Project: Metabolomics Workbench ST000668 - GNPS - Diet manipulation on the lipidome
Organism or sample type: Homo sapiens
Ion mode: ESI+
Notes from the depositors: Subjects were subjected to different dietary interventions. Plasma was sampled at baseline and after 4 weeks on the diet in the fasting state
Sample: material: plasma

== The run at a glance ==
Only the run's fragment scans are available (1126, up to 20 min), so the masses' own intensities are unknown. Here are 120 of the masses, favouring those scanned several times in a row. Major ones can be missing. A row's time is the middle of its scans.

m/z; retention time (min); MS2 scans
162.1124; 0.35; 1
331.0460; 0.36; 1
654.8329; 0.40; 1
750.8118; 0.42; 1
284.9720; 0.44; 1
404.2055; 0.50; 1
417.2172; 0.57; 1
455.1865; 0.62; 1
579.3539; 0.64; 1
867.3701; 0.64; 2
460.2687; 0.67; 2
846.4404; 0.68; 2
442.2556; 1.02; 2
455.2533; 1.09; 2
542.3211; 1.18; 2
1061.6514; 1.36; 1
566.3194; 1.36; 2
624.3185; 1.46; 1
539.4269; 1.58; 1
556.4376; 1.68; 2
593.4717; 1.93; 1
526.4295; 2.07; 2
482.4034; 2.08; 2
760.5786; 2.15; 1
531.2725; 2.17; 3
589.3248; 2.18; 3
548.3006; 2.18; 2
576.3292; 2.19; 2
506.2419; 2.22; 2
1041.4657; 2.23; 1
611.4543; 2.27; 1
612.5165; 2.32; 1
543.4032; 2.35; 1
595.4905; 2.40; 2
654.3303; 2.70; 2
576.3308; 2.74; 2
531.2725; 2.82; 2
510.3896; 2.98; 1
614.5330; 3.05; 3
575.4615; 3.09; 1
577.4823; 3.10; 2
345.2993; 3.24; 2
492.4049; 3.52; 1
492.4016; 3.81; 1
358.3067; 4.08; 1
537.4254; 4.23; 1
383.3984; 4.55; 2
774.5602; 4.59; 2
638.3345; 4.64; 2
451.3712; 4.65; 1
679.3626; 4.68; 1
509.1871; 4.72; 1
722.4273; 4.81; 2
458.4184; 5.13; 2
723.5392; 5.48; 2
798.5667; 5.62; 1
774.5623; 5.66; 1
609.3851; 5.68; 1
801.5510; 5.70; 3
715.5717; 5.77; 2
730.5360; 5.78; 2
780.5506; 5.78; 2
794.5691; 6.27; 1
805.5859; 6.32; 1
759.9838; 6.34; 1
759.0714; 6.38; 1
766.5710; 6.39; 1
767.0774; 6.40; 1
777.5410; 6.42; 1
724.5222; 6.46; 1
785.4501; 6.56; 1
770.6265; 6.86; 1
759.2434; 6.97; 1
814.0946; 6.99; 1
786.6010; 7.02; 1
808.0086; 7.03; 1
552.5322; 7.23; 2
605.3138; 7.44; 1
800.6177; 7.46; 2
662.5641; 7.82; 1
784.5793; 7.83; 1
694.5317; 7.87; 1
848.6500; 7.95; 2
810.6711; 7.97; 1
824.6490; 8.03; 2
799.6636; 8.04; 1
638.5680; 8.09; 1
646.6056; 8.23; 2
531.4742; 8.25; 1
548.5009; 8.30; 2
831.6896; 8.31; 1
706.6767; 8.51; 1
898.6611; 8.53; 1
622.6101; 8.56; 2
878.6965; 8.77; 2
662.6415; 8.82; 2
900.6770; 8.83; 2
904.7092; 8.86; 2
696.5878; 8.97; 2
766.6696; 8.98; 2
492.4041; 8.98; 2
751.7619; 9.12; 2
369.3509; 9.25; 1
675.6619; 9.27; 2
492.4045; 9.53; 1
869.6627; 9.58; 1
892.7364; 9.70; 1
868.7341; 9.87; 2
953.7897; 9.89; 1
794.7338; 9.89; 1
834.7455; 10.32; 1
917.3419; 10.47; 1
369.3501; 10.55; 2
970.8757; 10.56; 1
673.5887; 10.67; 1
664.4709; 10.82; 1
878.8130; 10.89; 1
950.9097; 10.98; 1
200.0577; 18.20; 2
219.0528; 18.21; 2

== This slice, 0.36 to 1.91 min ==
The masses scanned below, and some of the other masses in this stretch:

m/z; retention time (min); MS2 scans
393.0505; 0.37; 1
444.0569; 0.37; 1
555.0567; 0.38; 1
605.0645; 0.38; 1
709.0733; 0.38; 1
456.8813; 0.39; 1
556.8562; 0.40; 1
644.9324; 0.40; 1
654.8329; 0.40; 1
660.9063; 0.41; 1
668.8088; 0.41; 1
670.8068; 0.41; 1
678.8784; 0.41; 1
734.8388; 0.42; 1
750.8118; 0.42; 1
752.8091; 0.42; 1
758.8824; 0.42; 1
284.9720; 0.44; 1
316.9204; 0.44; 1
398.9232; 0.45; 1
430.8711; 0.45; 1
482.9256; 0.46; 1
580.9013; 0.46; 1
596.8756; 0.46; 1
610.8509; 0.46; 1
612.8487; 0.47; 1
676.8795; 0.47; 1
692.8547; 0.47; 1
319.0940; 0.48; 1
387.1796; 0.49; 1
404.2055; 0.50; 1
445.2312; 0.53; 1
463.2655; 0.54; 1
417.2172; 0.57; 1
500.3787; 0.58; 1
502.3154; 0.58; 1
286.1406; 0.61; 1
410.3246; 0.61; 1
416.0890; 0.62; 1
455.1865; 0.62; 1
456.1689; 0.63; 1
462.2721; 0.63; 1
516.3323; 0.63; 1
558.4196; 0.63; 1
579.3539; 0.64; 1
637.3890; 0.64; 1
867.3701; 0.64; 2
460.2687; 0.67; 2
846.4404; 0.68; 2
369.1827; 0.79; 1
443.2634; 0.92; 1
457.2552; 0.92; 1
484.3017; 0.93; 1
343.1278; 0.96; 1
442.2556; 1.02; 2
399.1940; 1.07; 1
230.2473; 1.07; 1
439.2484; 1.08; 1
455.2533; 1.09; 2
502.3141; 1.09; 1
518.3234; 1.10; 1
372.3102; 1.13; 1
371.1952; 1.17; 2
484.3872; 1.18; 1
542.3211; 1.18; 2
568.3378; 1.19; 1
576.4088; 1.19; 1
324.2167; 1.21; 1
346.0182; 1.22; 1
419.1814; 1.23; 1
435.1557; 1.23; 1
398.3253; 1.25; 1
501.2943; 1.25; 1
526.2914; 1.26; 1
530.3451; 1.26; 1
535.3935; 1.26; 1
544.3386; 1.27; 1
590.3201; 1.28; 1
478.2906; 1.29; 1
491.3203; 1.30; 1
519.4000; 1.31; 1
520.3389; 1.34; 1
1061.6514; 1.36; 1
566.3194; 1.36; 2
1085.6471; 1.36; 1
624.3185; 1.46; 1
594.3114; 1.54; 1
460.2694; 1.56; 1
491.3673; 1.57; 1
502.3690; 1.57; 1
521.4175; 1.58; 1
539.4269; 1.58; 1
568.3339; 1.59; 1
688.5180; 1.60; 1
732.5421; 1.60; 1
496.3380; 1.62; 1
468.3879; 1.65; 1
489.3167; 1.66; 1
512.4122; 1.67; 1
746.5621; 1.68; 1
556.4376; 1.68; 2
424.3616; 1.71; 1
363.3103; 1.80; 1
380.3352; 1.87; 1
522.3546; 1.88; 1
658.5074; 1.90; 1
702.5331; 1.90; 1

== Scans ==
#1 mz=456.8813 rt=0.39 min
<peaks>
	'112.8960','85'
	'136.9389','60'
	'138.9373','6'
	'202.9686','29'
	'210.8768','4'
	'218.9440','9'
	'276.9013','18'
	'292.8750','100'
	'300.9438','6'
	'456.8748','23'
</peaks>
Likely inorganic or metal-containing ion. (p = 0.80)

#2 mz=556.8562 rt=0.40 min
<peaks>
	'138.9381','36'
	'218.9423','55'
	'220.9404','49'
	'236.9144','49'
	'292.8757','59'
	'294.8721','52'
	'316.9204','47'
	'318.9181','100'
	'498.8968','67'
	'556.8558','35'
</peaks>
Likely inorganic or metal-containing ion. (p = 0.80)

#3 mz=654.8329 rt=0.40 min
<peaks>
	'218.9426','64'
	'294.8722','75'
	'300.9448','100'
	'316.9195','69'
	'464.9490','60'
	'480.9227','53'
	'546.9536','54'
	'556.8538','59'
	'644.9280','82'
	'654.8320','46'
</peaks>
Likely inorganic or metal-containing ion. (p = 0.80)

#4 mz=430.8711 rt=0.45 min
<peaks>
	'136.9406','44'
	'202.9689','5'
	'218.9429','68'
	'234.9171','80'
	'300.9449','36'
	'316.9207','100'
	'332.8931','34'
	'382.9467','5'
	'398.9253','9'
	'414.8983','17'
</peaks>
Likely inorganic or metal-containing ion. (p = 0.80)

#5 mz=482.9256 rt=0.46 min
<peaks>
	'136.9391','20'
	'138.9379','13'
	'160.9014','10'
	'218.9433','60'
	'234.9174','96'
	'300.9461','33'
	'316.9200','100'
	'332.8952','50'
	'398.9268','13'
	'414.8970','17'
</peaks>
Likely inorganic or metal-containing ion. (p = 0.80)

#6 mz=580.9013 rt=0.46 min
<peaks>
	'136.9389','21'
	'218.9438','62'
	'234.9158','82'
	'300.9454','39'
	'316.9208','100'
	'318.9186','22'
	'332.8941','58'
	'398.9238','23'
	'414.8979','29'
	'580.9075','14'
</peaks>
Likely inorganic or metal-containing ion. (p = 0.80)

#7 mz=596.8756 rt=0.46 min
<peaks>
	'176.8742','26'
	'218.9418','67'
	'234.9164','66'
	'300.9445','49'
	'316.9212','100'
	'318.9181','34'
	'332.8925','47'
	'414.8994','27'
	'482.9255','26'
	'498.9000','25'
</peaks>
Likely inorganic or metal-containing ion. (p = 0.80)

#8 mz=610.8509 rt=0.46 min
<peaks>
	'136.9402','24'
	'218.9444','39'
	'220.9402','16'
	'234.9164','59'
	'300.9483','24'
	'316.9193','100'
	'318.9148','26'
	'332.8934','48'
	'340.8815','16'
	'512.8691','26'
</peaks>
Likely inorganic or metal-containing ion. This scan alone may not settle the call. (p = 0.78)

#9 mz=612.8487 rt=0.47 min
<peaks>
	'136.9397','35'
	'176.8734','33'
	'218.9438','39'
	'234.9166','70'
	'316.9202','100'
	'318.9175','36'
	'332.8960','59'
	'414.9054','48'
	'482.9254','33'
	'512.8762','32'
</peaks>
Likely inorganic or metal-containing ion. This scan alone may not settle the call. (p = 0.78)

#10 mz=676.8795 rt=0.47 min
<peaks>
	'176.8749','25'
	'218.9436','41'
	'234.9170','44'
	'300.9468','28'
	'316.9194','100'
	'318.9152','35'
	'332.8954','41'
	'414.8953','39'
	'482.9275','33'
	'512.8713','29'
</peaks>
Likely inorganic or metal-containing ion. This scan alone may not settle the call. (p = 0.70)

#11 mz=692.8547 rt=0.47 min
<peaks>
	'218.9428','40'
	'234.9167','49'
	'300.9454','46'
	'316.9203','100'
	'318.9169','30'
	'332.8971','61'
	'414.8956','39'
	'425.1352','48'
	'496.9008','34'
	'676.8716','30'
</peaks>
Likely inorganic or metal-containing ion. This scan alone may not settle the call. (p = 0.77)

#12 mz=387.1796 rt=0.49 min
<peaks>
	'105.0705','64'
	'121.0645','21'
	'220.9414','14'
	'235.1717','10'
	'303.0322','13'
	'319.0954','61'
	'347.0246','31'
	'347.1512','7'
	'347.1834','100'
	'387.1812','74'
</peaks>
[M+H]+ of C22H26O6; a weak lead is Cc1ccc(C2OC3COC(c4ccc(C)cc4)OC3C(C(O)CO)O2)cc1 or something close to it. (p = 0.51).
Assigned peaks: 387.1812 = precursor; 121.0645 = C8H9O+; 105.0705 = C8H9+
Structure candidates for C22H26O6 [M+H]+, most likely first: Cc1ccc(C2OC3COC(c4ccc(C)cc4)OC3C(C(O)CO)O2)cc1: 41%; Cc1ccccc1C1OC2COC(c3ccccc3C)OC2C(C(O)CO)O1: 5%; CC1(c2ccccc2)OC2COC(C)(c3ccccc3)OC2C(C(O)CO)O1: 5%; Cc1ccc(C2OCC(C(O)C(O)C3COC(c4ccc(C)cc4)O3)O2)cc1: 4%; Cc1ccc(C2OCC(C3OC(c4ccc(C)cc4)OC3C(O)CO)O2)cc1: 4%; not listed: 41%

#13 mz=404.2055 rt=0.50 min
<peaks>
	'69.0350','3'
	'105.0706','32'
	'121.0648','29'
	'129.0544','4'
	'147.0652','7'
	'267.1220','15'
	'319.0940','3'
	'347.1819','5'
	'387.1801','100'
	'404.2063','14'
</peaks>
Elutes with scan 12, and the two masses fit one molecule, C22H26O6, as [M+H]+ there and [M+NH4]+ here. That would make the ion C22H30NO6+.
Assigned peaks: 404.2063 = precursor; 387.1801 = C22H27O6+; 267.1220 = C14H19O5+; 147.0652 = C6H11O4+; 129.0544 = C6H9O3+; 121.0648 = C8H9O+; 105.0706 = C8H9+
Structure candidates for C22H26O6 [M+NH4]+, most likely first: Cc1ccc(C2OC3COC(c4ccc(C)cc4)OC3C(C(O)CO)O2)cc1: 47%; Cc1cccc(C2OC3COC(c4cccc(C)c4)OC3C(C(O)CO)O2)c1: 6%; Cc1ccccc1C1OC2COC(c3ccccc3C)OC2C(C(O)CO)O1: 5%; Cc1ccc(C2OCC(C3OC(c4ccc(C)cc4)OC3C(O)CO)O2)cc1: 4%; not listed: 38%

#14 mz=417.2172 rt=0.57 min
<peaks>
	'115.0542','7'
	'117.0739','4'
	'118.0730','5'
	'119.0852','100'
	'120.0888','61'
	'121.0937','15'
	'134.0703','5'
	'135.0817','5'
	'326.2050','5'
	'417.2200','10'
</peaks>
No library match. No formula scored well. Low-mass fragments fit 119.0852 C9H11+, 115.0542 C9H7+.

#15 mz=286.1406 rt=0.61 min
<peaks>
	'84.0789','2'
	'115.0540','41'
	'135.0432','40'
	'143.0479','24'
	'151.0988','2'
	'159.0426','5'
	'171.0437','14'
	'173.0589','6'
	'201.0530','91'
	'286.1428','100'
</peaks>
The ion is C17H20NO3+. (p = 1.00). Likely class: Benzodioxoles.
Assigned peaks: 286.1428 = precursor; 173.0589 = C11H9O2+; 171.0437 = C11H7O2+; 143.0479 = C10H7O+; 135.0432 = C8H7O2+; 115.0540 = C9H7+

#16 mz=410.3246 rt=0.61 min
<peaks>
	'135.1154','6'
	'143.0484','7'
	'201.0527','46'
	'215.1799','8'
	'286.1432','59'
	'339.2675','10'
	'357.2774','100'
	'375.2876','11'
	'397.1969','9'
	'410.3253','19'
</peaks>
C24H44NO4+; most likely C24H40O4 as [M+NH4]+. No structure assigned. (p = 0.89). Likely class: Steroids and steroid derivatives. This scan alone may not settle the call.
Assigned peaks: 410.3253 = precursor; 375.2876 = C24H39O3+; 357.2774 = C24H37O2+; 339.2675 = C24H35O+; 215.1799 = C16H23+; 143.0484 = C10H7O+
Structure candidates for C24H40O4 [M+NH4]+, most likely first: Deoxycholic acid, CC(CCC(=O)O)C1CCC2C3CCC4CC(O)CCC4(C)C3CC(O)C12C: 27%; ChenoDeoxyCholic acid, CC(CCC(=O)O)C1CCC2C3C(O)CC4CC(O)CCC4(C)C3CCC12C: 9%; Hyodeoxycholic acid, CC(CCC(=O)O)C1CCC2C3CC(O)C4CC(O)CCC4(C)C3CCC12C: 8%; 11beta,12beta-Dihydroxy-5beta-cholan-24-oic Acid, CC(CCC(=O)O)C1CCC2C3CCC4CCCCC4(C)C3C(O)C(O)C12C: 4%; CC(CCC(=O)O)C1CCC2C3CCC4CC(O)CCC4(C)C3C(O)CC12C: 4%; not listed: 48%

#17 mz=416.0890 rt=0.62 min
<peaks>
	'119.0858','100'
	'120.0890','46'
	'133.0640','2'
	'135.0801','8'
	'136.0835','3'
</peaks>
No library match. Formula candidates: C19H18N3O6S+, score 0.53. If right, neutral C19H17N3O6S, [M+H]+. If C19H18N3O6S+: assigned ions: 135.0801 C9H11O+, 119.0858 C9H11+.

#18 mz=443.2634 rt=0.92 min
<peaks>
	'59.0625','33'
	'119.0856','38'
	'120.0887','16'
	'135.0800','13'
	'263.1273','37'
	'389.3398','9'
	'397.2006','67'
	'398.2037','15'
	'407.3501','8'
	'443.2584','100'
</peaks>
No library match. No formula scored well. Low-mass fragments fit 119.0856 C9H11+.

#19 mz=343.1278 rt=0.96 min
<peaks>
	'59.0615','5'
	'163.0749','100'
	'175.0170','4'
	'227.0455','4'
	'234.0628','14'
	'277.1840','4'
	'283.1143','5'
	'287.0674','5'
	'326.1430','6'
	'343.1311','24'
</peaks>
Tentative composition C13H24N2NaO5S+. The call may need more than this one scan. (p = 0.54).
Assigned peaks: 343.1311 = precursor; 287.0674 = C9H16N2NaO5S+; 163.0749 = C10H11O2+

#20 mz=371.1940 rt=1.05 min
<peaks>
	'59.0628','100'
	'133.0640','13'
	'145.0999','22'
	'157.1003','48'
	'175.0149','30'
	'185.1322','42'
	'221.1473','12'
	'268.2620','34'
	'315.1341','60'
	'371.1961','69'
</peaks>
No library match. No formula scored well. Precursor loses C4H8 to 315.1341. Low-mass fragments fit 157.1003 C12H13+.

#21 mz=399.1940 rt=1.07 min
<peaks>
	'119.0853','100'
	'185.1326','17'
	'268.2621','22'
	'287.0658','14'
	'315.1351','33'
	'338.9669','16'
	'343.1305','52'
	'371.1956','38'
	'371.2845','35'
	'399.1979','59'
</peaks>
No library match. No formula scored well. Low-mass fragments fit 119.0853 C9H11+.

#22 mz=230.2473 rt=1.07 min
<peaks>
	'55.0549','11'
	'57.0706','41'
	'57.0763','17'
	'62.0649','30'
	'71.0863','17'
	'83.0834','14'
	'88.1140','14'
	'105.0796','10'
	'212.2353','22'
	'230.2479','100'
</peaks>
C14H32NO+; most likely C14H31NO as [M+H]+. No structure assigned.

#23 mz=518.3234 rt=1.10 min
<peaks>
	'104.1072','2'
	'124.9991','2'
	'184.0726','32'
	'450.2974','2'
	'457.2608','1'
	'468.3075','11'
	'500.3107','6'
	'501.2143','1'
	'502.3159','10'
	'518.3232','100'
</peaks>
Level 3: LPC 18:3 | C26H48NO7P | [M+H]+.
Assigned peaks: 518.3232 = precursor; 500.3107 = C26H47NO6P+; 468.3075 = C22H47NO7P+; 450.2974 = C22H45NO6P+; 184.0726 = C5H15NO4P+; 124.9991 = C2H6O4P+; 104.1072 = C5H14NO+

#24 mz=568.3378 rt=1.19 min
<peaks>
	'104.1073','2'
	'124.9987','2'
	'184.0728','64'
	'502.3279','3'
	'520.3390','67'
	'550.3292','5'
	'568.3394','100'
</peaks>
LPC 22:6, C30H50NO7P, [M+H]+; lysophosphatidylcholine by its class-specific fragments. The chain is known only by its carbons and double bonds.
Assigned peaks: 568.3394 = precursor; 550.3292 = C30H49NO6P+; 502.3279 = C26H49NO6P+; 184.0728 = C5H15NO4P+

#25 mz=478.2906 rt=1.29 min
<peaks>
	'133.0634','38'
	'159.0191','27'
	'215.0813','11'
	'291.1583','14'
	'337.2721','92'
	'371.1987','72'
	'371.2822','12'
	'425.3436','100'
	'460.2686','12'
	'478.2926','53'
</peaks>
Lipid: LPE 18:2 (C23H44NO7P, [M+H]+).
Assigned peaks: 478.2926 = precursor; 337.2721 = C21H37O3+

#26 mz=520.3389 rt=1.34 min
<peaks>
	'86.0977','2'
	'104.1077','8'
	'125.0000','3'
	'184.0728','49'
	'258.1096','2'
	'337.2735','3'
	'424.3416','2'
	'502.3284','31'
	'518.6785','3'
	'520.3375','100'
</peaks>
lysophosphatidylcholine; LPC 18:2; C26H50NO7P; [M+H]+. Double-bond position and branching are not determined.
Assigned peaks: 520.3375 = precursor; 502.3284 = C26H49NO6P+; 424.3416 = C25H46NO4+; 337.2735 = C21H37O3+; 184.0728 = C5H15NO4P+; 125.0000 = C2H6O4P+; 104.1077 = C5H14NO+

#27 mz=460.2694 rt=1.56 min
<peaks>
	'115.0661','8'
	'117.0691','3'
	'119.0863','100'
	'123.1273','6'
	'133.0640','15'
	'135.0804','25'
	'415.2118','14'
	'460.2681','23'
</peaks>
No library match. Formula candidates: C26H38NO6+, score 0.10. Precursor loses C2H7N to 415.2118. Low-mass fragments fit 119.0863 C9H11+.

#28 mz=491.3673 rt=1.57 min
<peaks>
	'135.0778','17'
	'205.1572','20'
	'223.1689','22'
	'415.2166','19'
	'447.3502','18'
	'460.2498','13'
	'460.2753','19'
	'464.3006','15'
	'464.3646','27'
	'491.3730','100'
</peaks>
Tentative composition C28H52NaO5+. This ion alone may not settle the call.

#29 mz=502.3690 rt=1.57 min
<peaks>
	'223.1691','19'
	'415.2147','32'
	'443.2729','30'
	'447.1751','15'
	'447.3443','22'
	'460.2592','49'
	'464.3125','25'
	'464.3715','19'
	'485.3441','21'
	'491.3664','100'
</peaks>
Tentative composition C27H52NO7+. This scan alone may not settle the call. Some main peaks are unassigned, so the spectrum may be mixed.

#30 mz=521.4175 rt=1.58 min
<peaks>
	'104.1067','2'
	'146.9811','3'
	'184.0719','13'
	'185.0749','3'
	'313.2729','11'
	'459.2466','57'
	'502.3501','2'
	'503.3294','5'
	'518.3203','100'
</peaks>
Tentative composition C32H57O5+. This ion alone may not settle the call. Some main peaks are unassigned, so the spectrum may be mixed.

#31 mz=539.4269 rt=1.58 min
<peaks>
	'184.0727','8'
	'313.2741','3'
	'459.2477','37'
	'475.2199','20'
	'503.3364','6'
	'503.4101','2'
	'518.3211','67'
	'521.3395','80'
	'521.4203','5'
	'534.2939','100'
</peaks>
Tentative composition C32H59O6+. This scan alone may not settle the call. Some main peaks are unassigned, so the spectrum may be mixed.

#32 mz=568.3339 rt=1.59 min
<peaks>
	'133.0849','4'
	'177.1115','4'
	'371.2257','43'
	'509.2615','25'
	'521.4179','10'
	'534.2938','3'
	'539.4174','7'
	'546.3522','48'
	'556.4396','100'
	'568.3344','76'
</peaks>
Tentative composition C28H52NNaO7P+. Some main peaks are unassigned, so the spectrum may be mixed.

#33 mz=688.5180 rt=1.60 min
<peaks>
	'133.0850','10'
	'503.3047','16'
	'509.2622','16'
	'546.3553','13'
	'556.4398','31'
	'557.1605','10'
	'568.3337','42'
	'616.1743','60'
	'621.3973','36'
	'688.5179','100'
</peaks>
Tentative composition C34H74NO12+. This scan alone may not settle the call. Some main peaks are unassigned, so the spectrum may be mixed.

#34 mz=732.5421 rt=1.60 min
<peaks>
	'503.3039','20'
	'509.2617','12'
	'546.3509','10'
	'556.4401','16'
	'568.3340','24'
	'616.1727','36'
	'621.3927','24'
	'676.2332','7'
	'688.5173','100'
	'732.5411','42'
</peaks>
Tentative composition C36H78NO13+. This scan alone may not settle the call.

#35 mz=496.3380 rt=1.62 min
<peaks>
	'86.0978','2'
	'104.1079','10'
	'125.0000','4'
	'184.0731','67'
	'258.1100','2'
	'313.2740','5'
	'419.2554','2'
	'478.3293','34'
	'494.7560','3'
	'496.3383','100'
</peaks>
LPC 16:0, C24H50NO7P, [M+H]+; lysophosphatidylcholine by its class-specific fragments. Branching and the place of the chain on the backbone are not determined.
Assigned peaks: 496.3383 = precursor; 478.3293 = C24H49NO6P+; 313.2740 = C19H37O3+; 184.0731 = C5H15NO4P+; 125.0000 = C2H6O4P+; 104.1079 = C5H14NO+

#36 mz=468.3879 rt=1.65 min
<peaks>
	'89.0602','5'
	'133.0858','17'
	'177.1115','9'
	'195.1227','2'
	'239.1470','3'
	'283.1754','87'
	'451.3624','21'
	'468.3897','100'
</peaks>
C24H54NO7+; most likely C24H50O7 as [M+NH4]+. No structure assigned. (p = 0.98). Likely class: Organooxygen compounds.
Assigned peaks: 468.3897 = precursor; 451.3624 = C24H51O7+; 283.1754 = C12H27O7+
Structure candidates for C24H50O7 [M+NH4]+, most likely first: Hexaethylene glycol monododecyl ether, CCCCCCCCCCCCOCCOCCOCCOCCOCCOCCO: 45%; CCCCCCCCCCC(C)OCCOCCOCCOCCOCCOCCO (in silico): 4%; CCCCCCCC(CCCC)OCCOCCOCCOCCOCCOCCO: 3%; not listed: 48%

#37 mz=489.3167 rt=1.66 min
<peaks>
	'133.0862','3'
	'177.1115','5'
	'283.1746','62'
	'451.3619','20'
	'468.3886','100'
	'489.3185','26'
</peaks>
Appears at about the same time as scan 36, and the two masses fit one molecule, C24H50O7, as [M+NH4]+ there and [M+K]+ here. That would make the ion C24H50KO7+.

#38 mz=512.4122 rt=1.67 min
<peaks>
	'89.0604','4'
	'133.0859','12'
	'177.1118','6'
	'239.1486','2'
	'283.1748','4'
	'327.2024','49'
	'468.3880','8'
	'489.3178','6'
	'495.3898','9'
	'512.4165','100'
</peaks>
C26H58NO8+; most likely C26H54O8 as [M+NH4]+. No structure assigned. (p = 0.96). Likely class: Organooxygen compounds.
Assigned peaks: 512.4165 = precursor; 495.3898 = C26H55O8+; 327.2024 = C14H31O8+; 283.1748 = C12H27O7+; 177.1118 = C8H17O4+; 133.0859 = C6H13O3+; 89.0604 = C4H9O2+
Structure candidates for C26H54O8 [M+NH4]+, most likely first: Dodecylheptaglycol, CCCCCCCCCCCCOCCOCCOCCOCCOCCOCCOCCO: 18%; CCCCCCCCCCC(C)OCCOCCOCCOCCOCCOCCOCCO (in silico): 7%; CCCCCCCC(CCCC)OCCOCCOCCOCCOCCOCCOCCO: 6%; not listed: 69%

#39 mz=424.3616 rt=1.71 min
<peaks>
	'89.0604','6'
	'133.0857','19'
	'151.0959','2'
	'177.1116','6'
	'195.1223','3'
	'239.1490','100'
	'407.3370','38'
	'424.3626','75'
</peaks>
Likely Laureth-5, CCCCCCCCCCCCOCCOCCOCCOCCOCCO or a close isomer (C22H46O6, [M+NH4]+). (p = 0.78). Likely class: Organooxygen compounds.
Assigned peaks: 424.3626 = precursor; 407.3370 = C22H47O6+; 239.1490 = C10H23O6+

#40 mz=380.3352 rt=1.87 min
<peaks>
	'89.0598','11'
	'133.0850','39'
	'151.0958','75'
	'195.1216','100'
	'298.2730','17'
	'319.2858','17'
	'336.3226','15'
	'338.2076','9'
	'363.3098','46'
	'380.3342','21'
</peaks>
Likely 3,6,9,12-Tetraoxatetracosan-1-ol, CCCCCCCCCCCCOCCOCCOCCOCCO or a close isomer (C20H42O5, [M+NH4]+). (p = 0.75). Likely class: Organooxygen compounds.
Assigned peaks: 380.3342 = precursor; 363.3098 = C20H43O5+; 319.2858 = C18H39O4+; 298.2730 = C18H36NO2+; 195.1216 = C8H19O5+; 151.0958 = C6H15O4+

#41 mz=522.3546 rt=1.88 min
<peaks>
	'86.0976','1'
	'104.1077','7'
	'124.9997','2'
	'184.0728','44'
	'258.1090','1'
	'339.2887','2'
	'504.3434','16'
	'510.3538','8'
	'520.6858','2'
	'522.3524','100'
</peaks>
lysophosphatidylcholine; LPC 18:1; C26H52NO7P; [M+H]+. The chain is known only by its carbons and double bonds.
Assigned peaks: 522.3524 = precursor; 504.3434 = C26H51NO6P+; 339.2887 = C21H39O3+; 184.0728 = C5H15NO4P+; 104.1077 = C5H14NO+

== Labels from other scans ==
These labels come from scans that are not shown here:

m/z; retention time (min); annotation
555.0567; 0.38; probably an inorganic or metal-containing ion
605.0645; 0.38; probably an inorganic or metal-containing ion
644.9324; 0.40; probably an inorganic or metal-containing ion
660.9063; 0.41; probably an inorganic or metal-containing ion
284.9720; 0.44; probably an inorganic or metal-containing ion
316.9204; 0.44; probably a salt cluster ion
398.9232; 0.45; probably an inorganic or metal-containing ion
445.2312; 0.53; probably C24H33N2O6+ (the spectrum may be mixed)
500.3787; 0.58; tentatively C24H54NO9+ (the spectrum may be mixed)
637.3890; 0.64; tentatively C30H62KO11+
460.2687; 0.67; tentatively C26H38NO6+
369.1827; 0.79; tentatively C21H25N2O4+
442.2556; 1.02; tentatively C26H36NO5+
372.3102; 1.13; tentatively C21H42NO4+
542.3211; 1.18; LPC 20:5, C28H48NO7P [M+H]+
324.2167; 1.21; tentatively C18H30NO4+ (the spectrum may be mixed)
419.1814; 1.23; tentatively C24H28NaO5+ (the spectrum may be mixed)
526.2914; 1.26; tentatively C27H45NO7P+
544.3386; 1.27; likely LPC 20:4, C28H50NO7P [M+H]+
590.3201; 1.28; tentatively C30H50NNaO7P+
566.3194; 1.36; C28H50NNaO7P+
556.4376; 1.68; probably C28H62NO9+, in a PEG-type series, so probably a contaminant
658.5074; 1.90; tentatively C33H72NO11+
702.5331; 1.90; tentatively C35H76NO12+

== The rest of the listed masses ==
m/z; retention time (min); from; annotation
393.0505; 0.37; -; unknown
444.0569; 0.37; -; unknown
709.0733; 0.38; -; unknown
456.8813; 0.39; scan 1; probably an inorganic or metal-containing ion
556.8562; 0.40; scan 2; probably an inorganic or metal-containing ion
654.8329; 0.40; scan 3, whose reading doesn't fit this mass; unknown
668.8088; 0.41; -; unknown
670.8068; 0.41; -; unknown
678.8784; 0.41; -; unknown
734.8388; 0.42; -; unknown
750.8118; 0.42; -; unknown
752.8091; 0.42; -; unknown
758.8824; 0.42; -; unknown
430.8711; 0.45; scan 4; probably an inorganic or metal-containing ion
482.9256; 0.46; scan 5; probably an inorganic or metal-containing ion
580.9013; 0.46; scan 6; probably an inorganic or metal-containing ion
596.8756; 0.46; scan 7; probably an inorganic or metal-containing ion
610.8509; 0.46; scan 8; probably an inorganic or metal-containing ion
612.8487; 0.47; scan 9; probably an inorganic or metal-containing ion
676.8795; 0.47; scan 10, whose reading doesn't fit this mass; unknown
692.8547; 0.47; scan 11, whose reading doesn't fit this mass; unknown
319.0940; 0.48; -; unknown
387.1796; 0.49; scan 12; tentatively Cc1ccc(C2OC3COC(c4ccc(C)cc4)OC3C(C(O)CO)O2)cc1 or an isomer, C22H26O6 [M+H]+
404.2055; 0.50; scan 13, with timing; probably [M+NH4]+ of the molecule that gives 387.1796 (C22H26O6)
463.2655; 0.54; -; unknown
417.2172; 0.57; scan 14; unknown
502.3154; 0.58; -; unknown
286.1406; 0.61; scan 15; C17H20NO3+
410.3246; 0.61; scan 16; probably C24H40O4 [M+NH4]+
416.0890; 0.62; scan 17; unknown
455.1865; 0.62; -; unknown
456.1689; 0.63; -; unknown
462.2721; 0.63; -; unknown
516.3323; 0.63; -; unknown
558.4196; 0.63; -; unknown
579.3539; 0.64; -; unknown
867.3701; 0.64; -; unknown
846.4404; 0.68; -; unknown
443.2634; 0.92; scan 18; unknown
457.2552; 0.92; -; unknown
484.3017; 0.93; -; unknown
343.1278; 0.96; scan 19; tentatively C13H24N2NaO5S+
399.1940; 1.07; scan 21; unknown
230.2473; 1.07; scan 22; probably C14H31NO [M+H]+
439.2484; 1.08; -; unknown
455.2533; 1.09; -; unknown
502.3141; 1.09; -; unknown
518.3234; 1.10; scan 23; LPC 18:3, C26H48NO7P [M+H]+
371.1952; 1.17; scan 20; unknown
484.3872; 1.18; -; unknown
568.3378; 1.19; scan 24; LPC 22:6, C30H50NO7P [M+H]+
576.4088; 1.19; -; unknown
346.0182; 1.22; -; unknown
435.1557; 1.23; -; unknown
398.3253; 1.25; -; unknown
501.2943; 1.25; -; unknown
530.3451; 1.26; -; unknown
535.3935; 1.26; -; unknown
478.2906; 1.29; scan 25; LPE 18:2, C23H44NO7P [M+H]+
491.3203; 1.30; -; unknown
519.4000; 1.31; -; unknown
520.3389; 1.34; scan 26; LPC 18:2, C26H50NO7P [M+H]+
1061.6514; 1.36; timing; probably [2M+Na]+ of the molecule that gives 520.3389 (LPC 18:2)
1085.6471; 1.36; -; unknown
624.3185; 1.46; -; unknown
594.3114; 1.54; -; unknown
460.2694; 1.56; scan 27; unknown
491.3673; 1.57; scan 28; tentatively C28H52NaO5+
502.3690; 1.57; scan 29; tentatively C27H52NO7+ (the spectrum may be mixed)
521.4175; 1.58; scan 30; tentatively C32H57O5+ (the spectrum may be mixed)
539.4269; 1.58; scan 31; tentatively C32H59O6+ (the spectrum may be mixed)
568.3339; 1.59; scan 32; tentatively C28H52NNaO7P+ (the spectrum may be mixed)
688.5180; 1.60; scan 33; tentatively C34H74NO12+ (the spectrum may be mixed)
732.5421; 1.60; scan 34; tentatively C36H78NO13+
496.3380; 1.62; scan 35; LPC 16:0, C24H50NO7P [M+H]+
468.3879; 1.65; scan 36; probably C24H50O7 [M+NH4]+, in a PEG-type series, so probably a contaminant
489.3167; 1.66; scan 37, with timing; probably [M+K]+ of the molecule that gives 468.3879 (C24H50O7), in a PEG-type series, so probably a contaminant
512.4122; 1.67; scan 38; probably C26H54O8 [M+NH4]+, in a PEG-type series, so probably a contaminant
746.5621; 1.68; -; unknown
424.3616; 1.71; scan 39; likely Laureth-5 or an isomer, C22H46O6 [M+NH4]+, usually a lab contaminant
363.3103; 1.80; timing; probably [M+H]+ of the molecule that gives 380.3352 (likely 3,6,9,12-Tetraoxatetracosan-1-ol or an isomer), usually a lab contaminant
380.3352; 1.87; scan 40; likely 3,6,9,12-Tetraoxatetracosan-1-ol or an isomer, C20H42O5 [M+NH4]+, usually a lab contaminant
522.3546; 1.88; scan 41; LPC 18:1, C26H52NO7P [M+H]+

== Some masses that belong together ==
- At 0.49 min, 2 masses probably come from one molecule, tentatively Cc1ccc(C2OC3COC(c4ccc(C)cc4)OC3C(C(O)CO)O2)cc1 or an isomer (C22H26O6): 387.1796 [M+H]+ and 404.2055 [M+NH4]+.
- At 1.34 min, 2 masses probably come from one molecule, LPC 18:2 (C26H50NO7P): 520.3389 [M+H]+ and 1061.6514 [2M+Na]+.
- At 1.65 min, 2 masses probably come from one molecule, C24H50O7, in a PEG-type series, so probably a contaminant: 468.3879 [M+NH4]+ and 489.3167 [M+K]+.
- At 1.87 min, 2 masses probably come from one molecule, likely 3,6,9,12-Tetraoxatetracosan-1-ol or an isomer (C20H42O5), usually a lab contaminant: 380.3352 [M+NH4]+ and 363.3103 [M+H]+.